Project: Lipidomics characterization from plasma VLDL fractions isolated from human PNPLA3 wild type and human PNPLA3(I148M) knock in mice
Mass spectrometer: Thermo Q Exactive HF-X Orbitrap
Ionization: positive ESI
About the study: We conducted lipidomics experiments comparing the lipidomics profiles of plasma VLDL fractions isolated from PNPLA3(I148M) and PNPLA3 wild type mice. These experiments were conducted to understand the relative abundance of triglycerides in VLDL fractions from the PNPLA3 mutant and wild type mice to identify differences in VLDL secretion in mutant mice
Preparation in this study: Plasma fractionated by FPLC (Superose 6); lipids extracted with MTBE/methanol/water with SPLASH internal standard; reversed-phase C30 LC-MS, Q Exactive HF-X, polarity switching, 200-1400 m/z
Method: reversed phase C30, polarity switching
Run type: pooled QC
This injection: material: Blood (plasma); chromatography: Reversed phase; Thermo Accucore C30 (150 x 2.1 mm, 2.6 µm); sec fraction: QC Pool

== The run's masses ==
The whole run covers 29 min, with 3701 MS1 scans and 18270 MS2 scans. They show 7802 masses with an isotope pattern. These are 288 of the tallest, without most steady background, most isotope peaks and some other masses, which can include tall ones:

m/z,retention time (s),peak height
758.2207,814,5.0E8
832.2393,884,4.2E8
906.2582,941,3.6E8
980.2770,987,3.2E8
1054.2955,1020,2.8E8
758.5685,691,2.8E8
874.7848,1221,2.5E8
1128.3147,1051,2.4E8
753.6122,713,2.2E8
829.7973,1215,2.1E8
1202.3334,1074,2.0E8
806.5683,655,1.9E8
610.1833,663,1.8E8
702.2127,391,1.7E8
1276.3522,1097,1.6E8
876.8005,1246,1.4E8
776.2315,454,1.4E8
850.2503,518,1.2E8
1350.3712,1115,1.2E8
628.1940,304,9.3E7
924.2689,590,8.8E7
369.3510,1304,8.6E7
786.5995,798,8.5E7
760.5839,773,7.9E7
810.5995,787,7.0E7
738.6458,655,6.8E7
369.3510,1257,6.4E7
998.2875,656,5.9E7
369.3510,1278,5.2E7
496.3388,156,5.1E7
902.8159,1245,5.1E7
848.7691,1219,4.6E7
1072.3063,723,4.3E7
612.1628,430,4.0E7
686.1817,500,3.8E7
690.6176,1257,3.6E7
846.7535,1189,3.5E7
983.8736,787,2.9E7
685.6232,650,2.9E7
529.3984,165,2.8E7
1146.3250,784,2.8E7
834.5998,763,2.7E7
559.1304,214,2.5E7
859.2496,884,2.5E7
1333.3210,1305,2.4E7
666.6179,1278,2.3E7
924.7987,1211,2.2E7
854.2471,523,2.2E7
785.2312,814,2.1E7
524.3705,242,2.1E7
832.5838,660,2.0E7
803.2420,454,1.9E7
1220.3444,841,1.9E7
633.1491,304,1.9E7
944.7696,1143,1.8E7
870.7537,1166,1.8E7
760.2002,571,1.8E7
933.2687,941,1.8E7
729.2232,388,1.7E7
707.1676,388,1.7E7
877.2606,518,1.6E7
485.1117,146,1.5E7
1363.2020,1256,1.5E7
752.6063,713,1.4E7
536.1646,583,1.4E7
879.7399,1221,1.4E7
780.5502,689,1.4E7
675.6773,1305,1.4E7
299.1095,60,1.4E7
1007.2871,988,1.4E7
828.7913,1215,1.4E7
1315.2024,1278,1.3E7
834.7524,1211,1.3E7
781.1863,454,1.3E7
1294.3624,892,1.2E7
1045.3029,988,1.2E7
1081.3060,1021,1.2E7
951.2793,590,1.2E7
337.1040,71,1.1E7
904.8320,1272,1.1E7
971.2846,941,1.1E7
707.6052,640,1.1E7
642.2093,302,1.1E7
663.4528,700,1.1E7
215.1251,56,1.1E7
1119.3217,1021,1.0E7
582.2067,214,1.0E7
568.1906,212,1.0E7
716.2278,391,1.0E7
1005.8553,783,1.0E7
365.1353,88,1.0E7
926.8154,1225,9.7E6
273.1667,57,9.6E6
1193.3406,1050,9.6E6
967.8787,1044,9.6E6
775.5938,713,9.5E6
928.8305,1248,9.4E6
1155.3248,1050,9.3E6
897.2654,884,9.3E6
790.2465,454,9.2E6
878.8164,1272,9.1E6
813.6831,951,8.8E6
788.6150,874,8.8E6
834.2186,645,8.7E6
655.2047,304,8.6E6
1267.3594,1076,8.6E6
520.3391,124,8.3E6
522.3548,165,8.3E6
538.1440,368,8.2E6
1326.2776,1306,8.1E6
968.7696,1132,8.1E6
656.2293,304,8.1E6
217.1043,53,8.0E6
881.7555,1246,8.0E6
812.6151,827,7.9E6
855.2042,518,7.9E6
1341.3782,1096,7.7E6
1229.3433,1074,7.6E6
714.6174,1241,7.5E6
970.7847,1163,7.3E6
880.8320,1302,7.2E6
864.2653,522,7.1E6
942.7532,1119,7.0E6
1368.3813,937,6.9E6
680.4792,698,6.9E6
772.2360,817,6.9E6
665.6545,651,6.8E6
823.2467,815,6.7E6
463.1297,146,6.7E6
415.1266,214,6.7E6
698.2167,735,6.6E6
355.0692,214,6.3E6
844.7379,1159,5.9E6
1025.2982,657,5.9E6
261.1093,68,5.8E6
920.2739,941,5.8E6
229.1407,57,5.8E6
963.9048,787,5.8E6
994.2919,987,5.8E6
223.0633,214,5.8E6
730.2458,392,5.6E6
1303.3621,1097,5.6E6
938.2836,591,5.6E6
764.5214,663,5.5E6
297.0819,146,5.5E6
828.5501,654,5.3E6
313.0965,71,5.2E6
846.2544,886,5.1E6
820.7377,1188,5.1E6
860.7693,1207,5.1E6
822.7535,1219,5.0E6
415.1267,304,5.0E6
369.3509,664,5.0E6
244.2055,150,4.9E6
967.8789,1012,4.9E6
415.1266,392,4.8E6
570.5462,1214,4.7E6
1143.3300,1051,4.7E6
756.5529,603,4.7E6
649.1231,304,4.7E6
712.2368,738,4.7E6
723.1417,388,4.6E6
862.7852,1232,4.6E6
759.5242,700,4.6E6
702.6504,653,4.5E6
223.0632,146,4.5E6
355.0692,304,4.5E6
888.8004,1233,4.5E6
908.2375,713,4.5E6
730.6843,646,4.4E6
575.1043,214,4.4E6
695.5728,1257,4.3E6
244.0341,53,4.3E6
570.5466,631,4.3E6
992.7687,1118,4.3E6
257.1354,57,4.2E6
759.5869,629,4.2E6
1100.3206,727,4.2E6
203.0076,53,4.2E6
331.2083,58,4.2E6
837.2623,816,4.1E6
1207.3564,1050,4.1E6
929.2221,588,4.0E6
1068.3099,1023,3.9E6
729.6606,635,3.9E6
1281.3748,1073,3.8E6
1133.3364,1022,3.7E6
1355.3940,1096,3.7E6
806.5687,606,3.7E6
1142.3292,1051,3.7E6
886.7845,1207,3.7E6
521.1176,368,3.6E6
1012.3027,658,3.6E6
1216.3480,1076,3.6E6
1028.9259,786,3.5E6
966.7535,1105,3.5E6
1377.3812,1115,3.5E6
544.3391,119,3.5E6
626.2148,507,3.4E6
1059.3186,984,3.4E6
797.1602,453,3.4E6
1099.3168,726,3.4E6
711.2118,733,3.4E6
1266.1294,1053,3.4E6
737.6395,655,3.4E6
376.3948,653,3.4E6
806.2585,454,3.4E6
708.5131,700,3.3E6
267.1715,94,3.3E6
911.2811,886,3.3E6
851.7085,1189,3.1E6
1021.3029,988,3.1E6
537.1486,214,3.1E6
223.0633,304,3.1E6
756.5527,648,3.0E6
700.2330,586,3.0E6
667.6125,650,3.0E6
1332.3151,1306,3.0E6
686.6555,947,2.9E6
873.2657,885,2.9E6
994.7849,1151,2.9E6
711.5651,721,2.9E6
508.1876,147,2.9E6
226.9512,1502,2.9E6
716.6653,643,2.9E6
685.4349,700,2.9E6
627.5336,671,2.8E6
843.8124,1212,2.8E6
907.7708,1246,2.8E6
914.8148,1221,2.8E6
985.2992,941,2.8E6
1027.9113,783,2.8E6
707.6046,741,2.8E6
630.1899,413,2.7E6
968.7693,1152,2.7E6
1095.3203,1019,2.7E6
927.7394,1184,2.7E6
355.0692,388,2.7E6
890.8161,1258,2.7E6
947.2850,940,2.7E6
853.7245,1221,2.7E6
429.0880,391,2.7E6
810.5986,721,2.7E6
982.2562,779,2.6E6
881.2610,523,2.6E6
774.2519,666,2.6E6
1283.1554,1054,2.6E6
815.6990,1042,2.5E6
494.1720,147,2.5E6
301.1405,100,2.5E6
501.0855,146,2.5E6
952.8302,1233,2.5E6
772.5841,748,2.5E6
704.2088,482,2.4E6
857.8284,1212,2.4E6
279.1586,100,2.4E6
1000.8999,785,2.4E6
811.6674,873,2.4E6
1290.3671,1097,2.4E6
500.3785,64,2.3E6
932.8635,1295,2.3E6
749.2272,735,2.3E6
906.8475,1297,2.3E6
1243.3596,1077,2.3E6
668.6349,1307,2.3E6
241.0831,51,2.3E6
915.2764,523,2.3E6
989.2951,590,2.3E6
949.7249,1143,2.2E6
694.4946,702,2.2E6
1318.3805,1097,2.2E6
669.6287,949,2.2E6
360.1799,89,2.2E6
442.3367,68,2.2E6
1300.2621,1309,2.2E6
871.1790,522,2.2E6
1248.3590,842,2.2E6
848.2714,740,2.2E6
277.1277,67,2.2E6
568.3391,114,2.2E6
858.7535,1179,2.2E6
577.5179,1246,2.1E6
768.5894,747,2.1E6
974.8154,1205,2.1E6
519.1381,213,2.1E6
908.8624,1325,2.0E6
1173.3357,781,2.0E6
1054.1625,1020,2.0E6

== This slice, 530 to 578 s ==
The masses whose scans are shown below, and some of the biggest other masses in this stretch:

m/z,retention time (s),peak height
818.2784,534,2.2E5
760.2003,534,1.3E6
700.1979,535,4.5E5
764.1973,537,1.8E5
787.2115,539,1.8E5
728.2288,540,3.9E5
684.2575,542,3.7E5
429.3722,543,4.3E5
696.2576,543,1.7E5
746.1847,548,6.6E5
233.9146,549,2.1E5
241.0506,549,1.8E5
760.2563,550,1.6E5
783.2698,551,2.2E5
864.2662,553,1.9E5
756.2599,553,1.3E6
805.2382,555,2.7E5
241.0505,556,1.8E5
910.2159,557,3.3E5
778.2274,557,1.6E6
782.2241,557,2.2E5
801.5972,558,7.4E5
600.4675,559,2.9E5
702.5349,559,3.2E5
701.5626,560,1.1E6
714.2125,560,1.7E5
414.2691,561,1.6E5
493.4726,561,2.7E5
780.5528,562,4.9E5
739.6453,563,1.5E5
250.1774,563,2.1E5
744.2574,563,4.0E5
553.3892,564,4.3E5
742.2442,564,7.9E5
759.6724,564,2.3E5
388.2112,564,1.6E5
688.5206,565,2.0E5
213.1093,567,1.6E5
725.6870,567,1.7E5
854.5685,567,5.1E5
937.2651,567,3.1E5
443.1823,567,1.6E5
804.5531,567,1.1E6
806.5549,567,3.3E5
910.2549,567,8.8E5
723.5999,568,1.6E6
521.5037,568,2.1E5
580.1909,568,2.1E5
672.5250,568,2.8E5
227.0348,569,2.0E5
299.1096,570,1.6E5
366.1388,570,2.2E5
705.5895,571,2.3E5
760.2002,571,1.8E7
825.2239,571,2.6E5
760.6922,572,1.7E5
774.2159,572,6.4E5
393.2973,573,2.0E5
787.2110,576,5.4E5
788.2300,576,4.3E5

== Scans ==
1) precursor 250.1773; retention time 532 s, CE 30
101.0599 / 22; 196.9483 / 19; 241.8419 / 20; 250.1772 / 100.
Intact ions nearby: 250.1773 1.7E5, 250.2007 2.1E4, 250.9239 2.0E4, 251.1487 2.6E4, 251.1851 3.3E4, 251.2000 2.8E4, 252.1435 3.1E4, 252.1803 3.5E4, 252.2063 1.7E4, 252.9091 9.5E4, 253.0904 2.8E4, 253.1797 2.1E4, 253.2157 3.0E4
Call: Composition C13H25NNaO2+; not identified further. This ion alone may not settle the call.

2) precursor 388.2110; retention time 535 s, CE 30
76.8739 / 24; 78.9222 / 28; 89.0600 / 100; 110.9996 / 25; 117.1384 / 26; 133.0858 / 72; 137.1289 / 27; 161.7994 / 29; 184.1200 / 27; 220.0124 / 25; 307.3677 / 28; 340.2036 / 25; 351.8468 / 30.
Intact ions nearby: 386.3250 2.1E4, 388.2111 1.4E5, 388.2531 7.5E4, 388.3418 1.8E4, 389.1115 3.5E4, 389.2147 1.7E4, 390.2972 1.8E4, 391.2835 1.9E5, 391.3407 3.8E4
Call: By mass alone: 133.0858 C6H13O3+, 117.1384 C6H17N2+, 89.0600 C4H9O2+. Possible markers: 133.0858 (polyethylene glycol unit), 89.0600 (polyethylene glycol unit).

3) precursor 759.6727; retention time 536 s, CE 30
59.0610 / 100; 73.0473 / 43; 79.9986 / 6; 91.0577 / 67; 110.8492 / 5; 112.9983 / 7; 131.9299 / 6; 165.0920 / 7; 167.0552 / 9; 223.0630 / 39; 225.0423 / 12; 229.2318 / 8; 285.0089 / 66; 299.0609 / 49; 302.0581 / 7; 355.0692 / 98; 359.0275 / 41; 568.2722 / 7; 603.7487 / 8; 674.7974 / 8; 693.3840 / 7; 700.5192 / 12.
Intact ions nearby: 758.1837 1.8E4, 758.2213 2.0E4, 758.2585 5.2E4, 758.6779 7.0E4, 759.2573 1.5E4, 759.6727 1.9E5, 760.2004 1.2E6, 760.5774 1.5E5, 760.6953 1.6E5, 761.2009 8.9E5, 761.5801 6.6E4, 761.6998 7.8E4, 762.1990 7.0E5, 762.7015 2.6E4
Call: Reads as siloxane background ion.

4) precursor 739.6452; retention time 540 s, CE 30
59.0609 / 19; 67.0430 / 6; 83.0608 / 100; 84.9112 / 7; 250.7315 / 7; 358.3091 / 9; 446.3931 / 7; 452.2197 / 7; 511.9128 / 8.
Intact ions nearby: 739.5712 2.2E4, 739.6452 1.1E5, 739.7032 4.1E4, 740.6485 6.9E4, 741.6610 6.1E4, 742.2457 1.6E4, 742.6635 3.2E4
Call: By mass alone: 83.0608 C4H7N2+, 59.0609 C2H7N2+.

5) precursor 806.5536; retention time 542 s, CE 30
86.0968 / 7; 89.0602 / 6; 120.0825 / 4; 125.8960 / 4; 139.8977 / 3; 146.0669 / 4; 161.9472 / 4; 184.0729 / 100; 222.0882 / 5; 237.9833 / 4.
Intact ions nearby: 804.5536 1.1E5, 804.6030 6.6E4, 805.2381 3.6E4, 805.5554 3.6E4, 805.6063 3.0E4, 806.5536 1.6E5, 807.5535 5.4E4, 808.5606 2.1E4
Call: Composition C42H81NO11P+; not identified further. Likely class: Glycerophospholipids.
Peak assignments:
  86.0968: C5H12N+
  184.0729: C5H15NO4P+

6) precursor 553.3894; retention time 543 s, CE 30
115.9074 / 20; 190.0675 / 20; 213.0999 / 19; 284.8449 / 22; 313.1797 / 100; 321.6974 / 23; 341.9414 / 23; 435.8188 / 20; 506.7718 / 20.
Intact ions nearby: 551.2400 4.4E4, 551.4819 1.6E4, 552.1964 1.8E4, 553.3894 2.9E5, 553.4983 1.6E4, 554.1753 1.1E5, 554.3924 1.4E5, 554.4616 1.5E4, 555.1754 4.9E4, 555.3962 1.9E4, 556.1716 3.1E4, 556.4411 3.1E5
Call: Composition C30H58NaO5S+; not identified further. This ion alone may not settle the call. Much of the strong signal is not assigned to this ion.

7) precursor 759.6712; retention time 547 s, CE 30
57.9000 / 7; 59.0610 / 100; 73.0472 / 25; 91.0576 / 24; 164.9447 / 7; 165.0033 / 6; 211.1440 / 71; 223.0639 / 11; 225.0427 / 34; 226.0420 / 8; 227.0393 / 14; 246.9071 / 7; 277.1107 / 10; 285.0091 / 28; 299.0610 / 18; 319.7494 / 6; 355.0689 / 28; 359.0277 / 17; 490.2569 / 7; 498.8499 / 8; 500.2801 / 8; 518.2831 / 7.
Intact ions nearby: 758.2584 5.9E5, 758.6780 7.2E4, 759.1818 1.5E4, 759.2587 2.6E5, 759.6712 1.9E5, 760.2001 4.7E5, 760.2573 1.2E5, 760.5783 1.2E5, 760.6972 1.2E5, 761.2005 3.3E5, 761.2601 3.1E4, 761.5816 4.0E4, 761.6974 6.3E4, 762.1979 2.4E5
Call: Reads as siloxane background ion. This scan alone may not settle the call. The spectrum may be mixed.

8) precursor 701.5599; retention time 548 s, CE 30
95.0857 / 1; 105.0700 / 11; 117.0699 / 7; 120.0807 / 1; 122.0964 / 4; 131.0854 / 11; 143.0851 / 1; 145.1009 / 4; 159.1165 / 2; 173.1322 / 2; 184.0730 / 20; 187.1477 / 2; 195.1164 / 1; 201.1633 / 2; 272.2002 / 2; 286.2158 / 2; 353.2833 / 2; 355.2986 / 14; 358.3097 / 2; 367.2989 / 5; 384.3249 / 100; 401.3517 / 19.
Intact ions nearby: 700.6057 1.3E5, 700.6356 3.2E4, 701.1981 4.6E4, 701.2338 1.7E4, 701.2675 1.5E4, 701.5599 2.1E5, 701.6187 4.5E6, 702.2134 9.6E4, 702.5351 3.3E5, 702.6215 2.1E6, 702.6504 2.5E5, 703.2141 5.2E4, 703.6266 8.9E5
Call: By mass alone: 131.0854 C10H11+, 117.0699 C9H9+, 105.0700 C8H9+. The spectrum may be mixed.

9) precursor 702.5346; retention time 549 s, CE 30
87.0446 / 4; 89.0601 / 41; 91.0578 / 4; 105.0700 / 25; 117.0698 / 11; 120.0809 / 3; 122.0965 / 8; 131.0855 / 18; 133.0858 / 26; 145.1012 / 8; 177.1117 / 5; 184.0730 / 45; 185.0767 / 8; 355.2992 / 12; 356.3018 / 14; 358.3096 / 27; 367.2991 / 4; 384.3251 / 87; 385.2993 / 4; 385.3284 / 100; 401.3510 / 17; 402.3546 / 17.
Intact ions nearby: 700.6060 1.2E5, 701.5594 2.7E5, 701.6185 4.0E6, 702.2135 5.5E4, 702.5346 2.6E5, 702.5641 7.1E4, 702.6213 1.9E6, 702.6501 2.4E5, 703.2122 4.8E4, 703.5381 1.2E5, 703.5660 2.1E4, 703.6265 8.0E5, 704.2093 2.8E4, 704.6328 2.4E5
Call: By mass alone: 145.1012 C11H13+, 133.0858 C6H13O3+, 131.0855 C10H11+, 122.0965 C8H12N+, 117.0698 C9H9+, 105.0700 C8H9+, 89.0601 C4H9O2+. Possible markers: 133.0858 (polyethylene glycol unit), 89.0601 (polyethylene glycol unit). The spectrum may be mixed.

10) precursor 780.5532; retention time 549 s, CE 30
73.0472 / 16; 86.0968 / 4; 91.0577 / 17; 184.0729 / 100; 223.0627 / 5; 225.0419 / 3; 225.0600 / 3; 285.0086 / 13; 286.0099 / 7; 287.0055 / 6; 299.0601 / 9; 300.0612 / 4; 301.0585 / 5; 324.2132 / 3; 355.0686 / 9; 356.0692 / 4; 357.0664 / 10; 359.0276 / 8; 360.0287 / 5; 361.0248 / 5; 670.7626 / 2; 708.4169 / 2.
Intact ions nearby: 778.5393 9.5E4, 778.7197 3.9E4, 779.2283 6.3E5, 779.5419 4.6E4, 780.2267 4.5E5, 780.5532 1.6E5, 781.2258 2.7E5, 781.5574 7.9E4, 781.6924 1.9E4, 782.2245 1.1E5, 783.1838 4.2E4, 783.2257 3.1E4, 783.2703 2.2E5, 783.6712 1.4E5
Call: Likely formula C44H78NO8P ([M+H]+, ion C44H79NO8P+). The spectrum may be mixed.
Peak assignments:
  184.0729: C5H15NO4P+

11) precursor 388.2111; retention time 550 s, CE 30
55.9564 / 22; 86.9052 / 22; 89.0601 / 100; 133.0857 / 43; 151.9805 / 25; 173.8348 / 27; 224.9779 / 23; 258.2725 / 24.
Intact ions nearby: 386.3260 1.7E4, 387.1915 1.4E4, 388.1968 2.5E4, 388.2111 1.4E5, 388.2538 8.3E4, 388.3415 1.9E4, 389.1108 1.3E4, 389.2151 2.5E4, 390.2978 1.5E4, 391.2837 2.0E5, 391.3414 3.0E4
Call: Best ion formula, uncertain: C22H30NO5+. Much of the strong signal is not assigned to this ion.

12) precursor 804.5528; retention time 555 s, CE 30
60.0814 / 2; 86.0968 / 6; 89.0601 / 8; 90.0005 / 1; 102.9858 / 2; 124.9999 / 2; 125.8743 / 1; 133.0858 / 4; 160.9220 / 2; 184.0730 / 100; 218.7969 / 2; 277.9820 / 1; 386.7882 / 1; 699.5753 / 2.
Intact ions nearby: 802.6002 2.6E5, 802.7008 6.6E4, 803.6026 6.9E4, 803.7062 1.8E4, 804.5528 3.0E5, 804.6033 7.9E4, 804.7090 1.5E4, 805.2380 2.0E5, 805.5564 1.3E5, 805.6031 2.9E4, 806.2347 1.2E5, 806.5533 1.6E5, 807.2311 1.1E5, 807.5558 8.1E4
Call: Level 3: PC 38:7 | C46H78NO8P | [M+H]+. Only the total of carbons and double bonds is known.
Peak assignments:
  86.0968: C5H12N+
  184.0730: C5H15NO4P+

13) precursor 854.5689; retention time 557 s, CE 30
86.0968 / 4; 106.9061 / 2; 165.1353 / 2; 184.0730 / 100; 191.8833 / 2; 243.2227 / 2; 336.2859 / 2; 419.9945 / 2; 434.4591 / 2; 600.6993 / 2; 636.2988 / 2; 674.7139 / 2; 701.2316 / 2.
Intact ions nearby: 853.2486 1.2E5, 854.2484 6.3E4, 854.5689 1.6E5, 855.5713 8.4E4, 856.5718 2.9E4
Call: Lipid: PC 42:10 (C50H80NO8P, [M+H]+).
Peak assignments:
  184.0730: C5H15NO4P+

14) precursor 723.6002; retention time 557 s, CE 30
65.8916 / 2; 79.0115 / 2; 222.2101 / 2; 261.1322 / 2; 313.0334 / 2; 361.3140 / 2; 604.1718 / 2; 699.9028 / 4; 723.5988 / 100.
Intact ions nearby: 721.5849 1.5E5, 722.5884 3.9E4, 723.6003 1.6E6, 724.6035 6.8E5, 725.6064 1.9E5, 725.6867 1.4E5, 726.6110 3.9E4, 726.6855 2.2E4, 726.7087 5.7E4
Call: Best ion formula, uncertain: C39H84N2O7P+. This ion alone may not settle the call.

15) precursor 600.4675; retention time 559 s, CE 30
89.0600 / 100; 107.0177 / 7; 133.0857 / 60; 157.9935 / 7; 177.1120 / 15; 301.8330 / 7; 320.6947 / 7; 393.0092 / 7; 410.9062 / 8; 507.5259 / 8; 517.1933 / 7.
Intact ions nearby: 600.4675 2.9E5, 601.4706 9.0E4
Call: Polidocanol, CCCCCCCCCCCCOCCOCCOCCOCCOCCOCCOCCOCCOCCO or a close isomer (C30H62O10, [M+NH4]+).
Possible structures for C30H62O10 [M+NH4]+ (probability):
  Polidocanol, CCCCCCCCCCCCOCCOCCOCCOCCOCCOCCOCCOCCOCCO (0.42)
  something else (0.58)
Peak assignments:
  89.0600: C4H9O2+
  133.0857: C6H13O3+
  177.1120: C8H17O4+

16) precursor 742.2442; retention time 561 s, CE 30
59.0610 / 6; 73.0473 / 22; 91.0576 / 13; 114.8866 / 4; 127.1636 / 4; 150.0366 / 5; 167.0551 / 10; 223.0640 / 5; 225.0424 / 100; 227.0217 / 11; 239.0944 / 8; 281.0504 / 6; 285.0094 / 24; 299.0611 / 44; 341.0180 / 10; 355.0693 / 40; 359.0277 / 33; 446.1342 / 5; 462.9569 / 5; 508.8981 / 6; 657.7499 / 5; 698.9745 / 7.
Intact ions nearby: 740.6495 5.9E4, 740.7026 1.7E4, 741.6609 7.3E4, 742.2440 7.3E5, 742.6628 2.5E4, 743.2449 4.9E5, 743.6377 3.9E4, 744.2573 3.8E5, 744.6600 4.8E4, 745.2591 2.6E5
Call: Reads as siloxane background ion.

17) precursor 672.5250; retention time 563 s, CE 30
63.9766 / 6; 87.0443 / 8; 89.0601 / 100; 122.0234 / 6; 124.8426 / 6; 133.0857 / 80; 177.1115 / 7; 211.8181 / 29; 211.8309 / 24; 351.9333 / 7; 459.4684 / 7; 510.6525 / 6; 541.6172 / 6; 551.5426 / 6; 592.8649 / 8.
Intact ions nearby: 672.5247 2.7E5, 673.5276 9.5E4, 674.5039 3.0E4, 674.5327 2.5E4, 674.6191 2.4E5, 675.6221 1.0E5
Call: By mass alone: 133.0857 C6H13O3+, 122.0234 C6H4NO2+, 89.0601 C4H9O2+, 87.0443 C4H7O2+. Possible markers: 133.0857 (polyethylene glycol unit), 89.0601 (polyethylene glycol unit).

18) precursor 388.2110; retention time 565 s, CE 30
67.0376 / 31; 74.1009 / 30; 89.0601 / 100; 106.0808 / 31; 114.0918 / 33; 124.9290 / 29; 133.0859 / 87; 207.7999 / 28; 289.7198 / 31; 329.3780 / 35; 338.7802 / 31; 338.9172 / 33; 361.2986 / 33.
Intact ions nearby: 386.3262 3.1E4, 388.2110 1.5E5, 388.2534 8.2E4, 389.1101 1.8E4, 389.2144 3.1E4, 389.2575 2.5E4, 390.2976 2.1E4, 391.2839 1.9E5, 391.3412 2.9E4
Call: Best ion formula, uncertain: C22H30NO5+. The call may need more than this one scan. Much of the strong signal is not assigned to this ion.

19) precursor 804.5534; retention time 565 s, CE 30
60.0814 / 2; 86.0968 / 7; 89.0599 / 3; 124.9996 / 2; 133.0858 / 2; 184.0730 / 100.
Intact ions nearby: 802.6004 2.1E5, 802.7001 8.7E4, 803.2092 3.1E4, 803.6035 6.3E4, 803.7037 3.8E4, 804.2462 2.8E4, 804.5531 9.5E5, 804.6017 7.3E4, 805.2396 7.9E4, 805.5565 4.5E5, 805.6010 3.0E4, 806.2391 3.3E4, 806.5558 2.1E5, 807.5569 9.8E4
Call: Lipid: PC 38:7 (C46H78NO8P, [M+H]+). Only the total of carbons and double bonds is known.
Peak assignments:
  86.0968: C5H12N+
  184.0730: C5H15NO4P+

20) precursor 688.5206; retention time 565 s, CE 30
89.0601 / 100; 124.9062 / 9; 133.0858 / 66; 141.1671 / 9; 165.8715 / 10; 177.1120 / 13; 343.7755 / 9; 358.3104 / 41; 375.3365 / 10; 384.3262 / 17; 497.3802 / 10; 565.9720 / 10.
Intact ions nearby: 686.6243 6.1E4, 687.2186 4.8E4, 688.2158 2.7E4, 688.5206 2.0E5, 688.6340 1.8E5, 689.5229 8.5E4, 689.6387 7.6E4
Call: Composition C34H74NO12+; not identified further. Likely class: Organooxygen compounds.
Peak assignments:
  89.0601: C4H9O2+
  133.0858: C6H13O3+
  177.1120: C8H17O4+
  358.3104: C24H40NO+

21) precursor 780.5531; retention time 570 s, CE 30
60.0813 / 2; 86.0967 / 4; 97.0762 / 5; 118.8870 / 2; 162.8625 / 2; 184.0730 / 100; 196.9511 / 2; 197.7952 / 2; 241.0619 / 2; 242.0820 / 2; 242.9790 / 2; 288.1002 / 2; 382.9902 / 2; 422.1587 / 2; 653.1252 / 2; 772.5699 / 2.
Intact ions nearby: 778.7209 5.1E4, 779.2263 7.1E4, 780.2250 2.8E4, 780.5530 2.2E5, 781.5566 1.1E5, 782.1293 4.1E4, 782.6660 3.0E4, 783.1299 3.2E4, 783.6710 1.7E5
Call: Level 3: PC 36:5 | C44H78NO8P | [M+H]+.
Peak assignments:
  86.0967: C5H12N+
  184.0730: C5H15NO4P+

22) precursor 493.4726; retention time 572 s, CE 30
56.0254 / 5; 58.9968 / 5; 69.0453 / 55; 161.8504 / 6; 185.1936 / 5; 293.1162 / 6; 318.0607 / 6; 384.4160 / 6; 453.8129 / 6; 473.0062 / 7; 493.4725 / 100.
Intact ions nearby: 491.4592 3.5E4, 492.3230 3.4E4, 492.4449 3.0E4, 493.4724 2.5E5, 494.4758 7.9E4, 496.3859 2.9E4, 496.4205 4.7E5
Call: By mass alone: 69.0453 C3H5N2+. Formula candidates: C31H61N2O2+ 0.33.

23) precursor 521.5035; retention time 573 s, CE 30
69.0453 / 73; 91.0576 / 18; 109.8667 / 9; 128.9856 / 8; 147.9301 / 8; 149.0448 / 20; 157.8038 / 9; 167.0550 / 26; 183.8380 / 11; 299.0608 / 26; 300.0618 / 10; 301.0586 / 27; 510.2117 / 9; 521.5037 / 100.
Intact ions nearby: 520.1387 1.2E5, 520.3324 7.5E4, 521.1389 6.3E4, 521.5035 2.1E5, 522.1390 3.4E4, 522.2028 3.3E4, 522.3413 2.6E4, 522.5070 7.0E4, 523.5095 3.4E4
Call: By mass alone: 149.0448 C5H9O5+, 69.0453 C3H5N2+.

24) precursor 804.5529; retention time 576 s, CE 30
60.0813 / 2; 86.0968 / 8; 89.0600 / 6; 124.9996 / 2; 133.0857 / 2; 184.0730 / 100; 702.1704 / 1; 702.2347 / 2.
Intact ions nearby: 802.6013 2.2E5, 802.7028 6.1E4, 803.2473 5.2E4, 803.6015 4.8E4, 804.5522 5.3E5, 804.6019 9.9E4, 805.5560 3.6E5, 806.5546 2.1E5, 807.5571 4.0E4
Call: PC 38:7, C46H78NO8P, [M+H]+; phosphatidylcholine by its class-specific fragments. Only the total of carbons and double bonds is known.
Peak assignments:
  86.0968: C5H12N+
  184.0730: C5H15NO4P+

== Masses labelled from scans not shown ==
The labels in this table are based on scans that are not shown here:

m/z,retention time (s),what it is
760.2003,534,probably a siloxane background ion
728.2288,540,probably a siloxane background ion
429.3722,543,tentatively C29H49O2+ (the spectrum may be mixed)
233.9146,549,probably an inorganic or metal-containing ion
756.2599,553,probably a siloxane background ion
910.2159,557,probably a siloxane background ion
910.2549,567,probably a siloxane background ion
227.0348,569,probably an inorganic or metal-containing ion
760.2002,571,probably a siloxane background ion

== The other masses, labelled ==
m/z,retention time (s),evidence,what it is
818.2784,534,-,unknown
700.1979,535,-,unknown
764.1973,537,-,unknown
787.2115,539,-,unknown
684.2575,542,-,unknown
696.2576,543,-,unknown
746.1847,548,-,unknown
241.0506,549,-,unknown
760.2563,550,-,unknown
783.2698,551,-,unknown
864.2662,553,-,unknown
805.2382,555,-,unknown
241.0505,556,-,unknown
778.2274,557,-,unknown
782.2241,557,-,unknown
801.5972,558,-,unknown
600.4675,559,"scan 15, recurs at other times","Polidocanol or an isomer, C30H62O10 [M+NH4]+, usually a lab contaminant (perhaps background, or a peak's tail)"
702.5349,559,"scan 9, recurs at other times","unknown (perhaps background, or a peak's tail)"
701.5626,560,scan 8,unknown
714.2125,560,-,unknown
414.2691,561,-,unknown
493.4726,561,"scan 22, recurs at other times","unknown (perhaps background, or a peak's tail)"
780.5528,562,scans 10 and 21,"PC 36:5, C44H78NO8P [M+H]+"
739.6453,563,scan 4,unknown
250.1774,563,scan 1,probably C13H25NNaO2+
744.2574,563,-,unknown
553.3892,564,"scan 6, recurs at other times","probably C30H58NaO5S+ (the spectrum may be mixed) (perhaps background, or a peak's tail)"
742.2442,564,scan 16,probably a siloxane background ion
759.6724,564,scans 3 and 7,probably a siloxane background ion
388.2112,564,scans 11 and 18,tentatively C22H30NO5+ (the spectrum may be mixed)
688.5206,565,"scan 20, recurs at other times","C34H74NO12+ (perhaps background, or a peak's tail)"
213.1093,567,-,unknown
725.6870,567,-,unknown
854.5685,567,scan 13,"PC 42:10, C50H80NO8P [M+H]+"
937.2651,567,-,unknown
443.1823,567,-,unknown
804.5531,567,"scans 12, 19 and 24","PC 38:7, C46H78NO8P [M+H]+"
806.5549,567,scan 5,C42H81NO11P+
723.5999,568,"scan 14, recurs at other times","tentatively C39H84N2O7P+ (perhaps background, or a peak's tail)"
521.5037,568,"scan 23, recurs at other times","unknown (perhaps background, or a peak's tail)"
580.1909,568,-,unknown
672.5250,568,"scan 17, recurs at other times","unknown (perhaps background, or a peak's tail)"
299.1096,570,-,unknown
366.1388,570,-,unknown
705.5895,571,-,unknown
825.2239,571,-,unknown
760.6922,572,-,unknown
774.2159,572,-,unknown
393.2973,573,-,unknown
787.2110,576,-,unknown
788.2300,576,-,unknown